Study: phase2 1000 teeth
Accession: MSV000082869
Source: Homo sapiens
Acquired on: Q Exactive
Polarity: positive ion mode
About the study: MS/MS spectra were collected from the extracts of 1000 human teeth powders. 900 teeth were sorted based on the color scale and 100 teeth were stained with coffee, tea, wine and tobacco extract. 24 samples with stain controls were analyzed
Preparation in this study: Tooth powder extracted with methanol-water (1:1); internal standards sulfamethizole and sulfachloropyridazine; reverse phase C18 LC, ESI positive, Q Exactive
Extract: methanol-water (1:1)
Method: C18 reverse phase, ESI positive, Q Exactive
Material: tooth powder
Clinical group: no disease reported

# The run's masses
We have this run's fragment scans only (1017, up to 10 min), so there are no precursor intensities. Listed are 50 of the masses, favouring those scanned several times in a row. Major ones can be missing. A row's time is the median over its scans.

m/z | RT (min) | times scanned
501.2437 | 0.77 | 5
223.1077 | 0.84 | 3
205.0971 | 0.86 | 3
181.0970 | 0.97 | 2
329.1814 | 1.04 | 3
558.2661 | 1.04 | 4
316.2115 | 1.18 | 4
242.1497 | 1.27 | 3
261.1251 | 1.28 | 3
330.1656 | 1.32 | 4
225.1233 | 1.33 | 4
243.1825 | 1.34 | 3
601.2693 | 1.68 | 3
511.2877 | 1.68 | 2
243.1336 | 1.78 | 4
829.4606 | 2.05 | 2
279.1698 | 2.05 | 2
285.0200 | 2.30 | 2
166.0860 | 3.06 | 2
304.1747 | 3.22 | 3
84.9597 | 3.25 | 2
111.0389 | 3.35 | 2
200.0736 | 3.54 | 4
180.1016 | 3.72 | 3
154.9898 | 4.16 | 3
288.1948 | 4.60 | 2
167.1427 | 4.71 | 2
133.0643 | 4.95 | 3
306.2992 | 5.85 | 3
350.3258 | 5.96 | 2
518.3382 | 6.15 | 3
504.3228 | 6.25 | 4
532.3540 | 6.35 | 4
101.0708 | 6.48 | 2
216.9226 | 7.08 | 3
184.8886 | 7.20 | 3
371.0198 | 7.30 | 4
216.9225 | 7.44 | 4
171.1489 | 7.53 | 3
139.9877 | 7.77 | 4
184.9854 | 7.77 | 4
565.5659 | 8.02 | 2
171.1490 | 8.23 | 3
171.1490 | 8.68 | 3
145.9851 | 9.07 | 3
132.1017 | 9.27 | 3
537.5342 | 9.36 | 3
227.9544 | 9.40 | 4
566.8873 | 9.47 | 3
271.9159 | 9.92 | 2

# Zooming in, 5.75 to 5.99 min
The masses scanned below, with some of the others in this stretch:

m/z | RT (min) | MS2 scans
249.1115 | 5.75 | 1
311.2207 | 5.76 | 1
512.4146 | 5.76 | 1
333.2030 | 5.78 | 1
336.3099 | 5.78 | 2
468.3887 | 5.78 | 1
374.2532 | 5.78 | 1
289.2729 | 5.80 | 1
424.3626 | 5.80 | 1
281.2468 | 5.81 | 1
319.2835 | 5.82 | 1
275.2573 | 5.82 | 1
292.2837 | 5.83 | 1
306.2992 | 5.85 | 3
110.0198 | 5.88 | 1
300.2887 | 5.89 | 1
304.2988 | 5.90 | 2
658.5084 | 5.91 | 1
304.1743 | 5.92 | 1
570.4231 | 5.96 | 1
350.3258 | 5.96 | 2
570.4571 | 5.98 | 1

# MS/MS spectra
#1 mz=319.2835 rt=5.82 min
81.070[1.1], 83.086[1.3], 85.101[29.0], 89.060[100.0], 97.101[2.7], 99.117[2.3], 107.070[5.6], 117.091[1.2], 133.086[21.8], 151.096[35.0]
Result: Neutral formula C18H38O4 ([M+H]+); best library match Triethylene Glycol Monododecyl Ether, SMILES CCCCCCCCCCCCOCCOCCOCCO. Branching and double-bond position are not determined by this spectrum.
Peak formulas, by exact mass: 151.096: C6H15O4+; 107.070: C4H11O3+; 99.117: C7H15+; 97.101: C7H13+; 85.101: C6H13+

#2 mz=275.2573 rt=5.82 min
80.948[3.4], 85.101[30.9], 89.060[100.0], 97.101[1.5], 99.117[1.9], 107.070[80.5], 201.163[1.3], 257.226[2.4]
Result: Likely 2-(2-dodecoxyethoxy)ethanol, CCCCCCCCCCCCOCCOCCO or a close isomer (C16H34O3, [M+H]+). Confidence 0.76. Class: Organooxygen compounds.
Peak formulas, by exact mass: 107.070: C4H11O3+; 85.101: C6H13+

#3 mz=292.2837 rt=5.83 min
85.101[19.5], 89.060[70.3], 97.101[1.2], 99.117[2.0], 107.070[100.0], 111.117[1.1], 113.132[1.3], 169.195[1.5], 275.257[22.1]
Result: Appears at about the same time as scan 2, and together they fit one molecule, C16H34O3, as [M+H]+ there and [M+NH4]+ here. Tentatively 2-(2-dodecoxyethoxy)ethanol, CCCCCCCCCCCCOCCOCCO or a related isomer (C16H34O3, [M+NH4]+). Confidence 0.54. Class: Organooxygen compounds.
Peak formulas, by exact mass: 275.257: C16H35O3+ (NH3 lost); 107.070: C4H11O3+; 85.101: C6H13+

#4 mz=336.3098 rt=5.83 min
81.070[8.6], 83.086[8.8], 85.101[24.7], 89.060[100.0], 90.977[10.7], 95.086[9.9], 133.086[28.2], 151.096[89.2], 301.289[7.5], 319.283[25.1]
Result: Appears at about the same time as scan 1, and together they fit one molecule, C18H38O4, as [M+H]+ there and [M+NH4]+ here. Likely Triethylene Glycol Monododecyl Ether, CCCCCCCCCCCCOCCOCCOCCO or a close isomer (C18H38O4, [M+NH4]+). Confidence 0.71. Class: Organooxygen compounds.
Peak formulas, by exact mass: 319.283: C18H39O4+ (NH3 lost); 151.096: C6H15O4+; 95.086: C7H11+; 85.101: C6H13+; 83.086: C6H11+; 81.070: C6H9+

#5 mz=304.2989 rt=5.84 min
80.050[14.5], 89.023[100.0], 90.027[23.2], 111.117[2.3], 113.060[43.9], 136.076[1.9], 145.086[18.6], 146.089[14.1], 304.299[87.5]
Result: Ion formula probably C21H38N+. Much of the strong signal is not assigned to this ion.

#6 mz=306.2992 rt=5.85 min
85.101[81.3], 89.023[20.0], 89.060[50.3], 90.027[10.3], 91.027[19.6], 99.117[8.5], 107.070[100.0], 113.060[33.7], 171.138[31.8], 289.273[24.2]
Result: Ion C17H40NO3+, likely [M+NH4]+ of C17H36O3; structure open. Confidence 0.89.
Peak formulas, by exact mass: 289.273: C17H37O3+ (NH3 lost); 107.070: C4H11O3+; 99.117: C7H15+; 85.101: C6H13+
Possible structures for C17H36O3 [M+NH4]+ (probability): 2-(2-tridecoxyethoxy)ethanol, CCCCCCCCCCCCCOCCOCCO (0.16); 2-[2-(11-methyldodecoxy)ethoxy]ethanol, CC(C)CCCCCCCCCCOCCOCCO (0.08); CCC(C)CCCCCCCCCOCCOCCO (in silico) (0.03); none of these (0.73)

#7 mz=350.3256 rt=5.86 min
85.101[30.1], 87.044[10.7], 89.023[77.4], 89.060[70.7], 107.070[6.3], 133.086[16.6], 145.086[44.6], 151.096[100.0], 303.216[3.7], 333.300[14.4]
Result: Tentatively 2-[2-(2-tridecoxyethoxy)ethoxy]ethanol, CCCCCCCCCCCCCOCCOCCOCCO or a related isomer (C19H40O4, [M+NH4]+). Confidence 0.69. Class: Organooxygen compounds.
Peak formulas, by exact mass: 333.300: C19H41O4+ (NH3 lost); 151.096: C6H15O4+; 145.086: C7H13O3+; 107.070: C4H11O3+; 89.023: C3H5O3+; 87.044: C4H7O2+; 85.101: C6H13+

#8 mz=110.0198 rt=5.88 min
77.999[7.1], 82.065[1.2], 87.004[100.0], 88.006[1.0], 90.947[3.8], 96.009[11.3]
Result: Likely inorganic or metal-containing ion. Confidence 0.92.

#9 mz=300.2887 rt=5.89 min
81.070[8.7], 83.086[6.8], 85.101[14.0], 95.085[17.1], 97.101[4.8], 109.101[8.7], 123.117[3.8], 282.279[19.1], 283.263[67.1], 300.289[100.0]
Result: Likely Palmitoylethanolamide, CCCCCCCCCCCCCCCC(=O)NCCO or a close isomer (C18H37NO2, [M+H]+). Confidence 0.76.
Peak formulas, by exact mass: 300.289: C18H38NO2+ precursor; 283.263: C18H35O2+ (NH3 lost); 282.279: C18H36NO+ (H2O lost); 123.117: C9H15+; 109.101: C8H13+; 97.101: C7H13+; 95.085: C7H11+; 85.101: C6H13+; 83.086: C6H11+; 81.070: C6H9+

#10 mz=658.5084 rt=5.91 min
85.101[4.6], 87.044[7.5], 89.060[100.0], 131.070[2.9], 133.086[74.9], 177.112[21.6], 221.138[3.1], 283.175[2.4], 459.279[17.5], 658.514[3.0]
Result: Ion C33H72NO11+, likely [M+NH4]+ of C33H68O11; structure open. Confidence 0.78. Class: Organooxygen compounds.
Peak formulas, by exact mass: 658.514: C33H72NO11+ precursor; 459.279: C20H43O11+; 177.112: C8H17O4+; 133.086: C6H13O3+; 89.060: C4H9O2+; 87.044: C4H7O2+; 85.101: C6H13+
Possible structures for C33H68O11 [M+NH4]+ (probability): C13-Alcohol-10-ethoxylate, CCCCCCCCCCCCCOCCOCCOCCOCCOCCOCCOCCOCCOCCOCCO (0.23); CCCCCCCCCCCC(C)OCCOCCOCCOCCOCCOCCOCCOCCOCCOCCO (0.20); CC(C)CCCCCCCCCCOCCOCCOCCOCCOCCOCCOCCOCCOCCOCCO (0.05); none of these (0.52)

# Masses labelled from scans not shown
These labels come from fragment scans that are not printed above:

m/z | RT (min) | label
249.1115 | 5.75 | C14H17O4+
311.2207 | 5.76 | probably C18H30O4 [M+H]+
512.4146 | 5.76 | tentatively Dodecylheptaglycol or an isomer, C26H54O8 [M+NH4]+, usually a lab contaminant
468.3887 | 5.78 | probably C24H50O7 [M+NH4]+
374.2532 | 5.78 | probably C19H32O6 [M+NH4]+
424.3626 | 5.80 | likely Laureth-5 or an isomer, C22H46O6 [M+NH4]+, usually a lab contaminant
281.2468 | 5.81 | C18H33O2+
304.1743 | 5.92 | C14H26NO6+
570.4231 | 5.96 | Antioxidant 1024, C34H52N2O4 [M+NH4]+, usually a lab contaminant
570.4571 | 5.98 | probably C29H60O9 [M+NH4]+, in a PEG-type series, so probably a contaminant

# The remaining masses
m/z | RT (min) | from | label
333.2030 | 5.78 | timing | probably [M+Na]+ of the molecule that gives 311.2207 (C18H30O4)
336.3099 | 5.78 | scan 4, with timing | probably [M+NH4]+ of the molecule that gives 319.2835 (putatively Triethylene Glycol Monododecyl Ether or an isomer), usually a lab contaminant
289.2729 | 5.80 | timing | probably [M+H]+ of the molecule that gives 306.2992 (C17H36O3), in a PEG-type series, so probably a contaminant
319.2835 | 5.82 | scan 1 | putatively Triethylene Glycol Monododecyl Ether or an isomer, C18H38O4 [M+H]+, usually a lab contaminant
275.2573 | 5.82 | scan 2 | likely 2-(2-dodecoxyethoxy)ethanol or an isomer, C16H34O3 [M+H]+, usually a lab contaminant
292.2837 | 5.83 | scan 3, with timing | probably [M+NH4]+ of the molecule that gives 275.2573 (likely 2-(2-dodecoxyethoxy)ethanol or an isomer), usually a lab contaminant
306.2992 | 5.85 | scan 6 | probably C17H36O3 [M+NH4]+, in a PEG-type series, so probably a contaminant
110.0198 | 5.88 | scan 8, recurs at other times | probably an inorganic or metal-containing ion (perhaps background, or a peak's tail)
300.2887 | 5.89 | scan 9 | likely Palmitoylethanolamide or an isomer, C18H37NO2 [M+H]+
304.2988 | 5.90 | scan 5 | tentatively C21H38N+ (the spectrum may be mixed)
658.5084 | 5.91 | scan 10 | probably C33H68O11 [M+NH4]+
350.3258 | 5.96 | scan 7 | tentatively 2-[2-(2-tridecoxyethoxy)ethoxy]ethanol or an isomer, C19H40O4 [M+NH4]+, usually a lab contaminant

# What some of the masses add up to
- At 5.76 min, 2 masses probably come from one molecule, C18H30O4: 311.2207 [M+H]+ and 333.2030 [M+Na]+.
- At 5.82 min, 2 masses probably come from one molecule, putatively Triethylene Glycol Monododecyl Ether or an isomer (C18H38O4), usually a lab contaminant: 319.2835 [M+H]+ and 336.3099 [M+NH4]+.
- At 5.82 min, 2 masses probably come from one molecule, likely 2-(2-dodecoxyethoxy)ethanol or an isomer (C16H34O3), usually a lab contaminant: 275.2573 [M+H]+ and 292.2837 [M+NH4]+.
- At 5.85 min, 2 masses probably come from one molecule, C17H36O3, in a PEG-type series, so probably a contaminant: 306.2992 [M+NH4]+ and 289.2729 [M+H]+.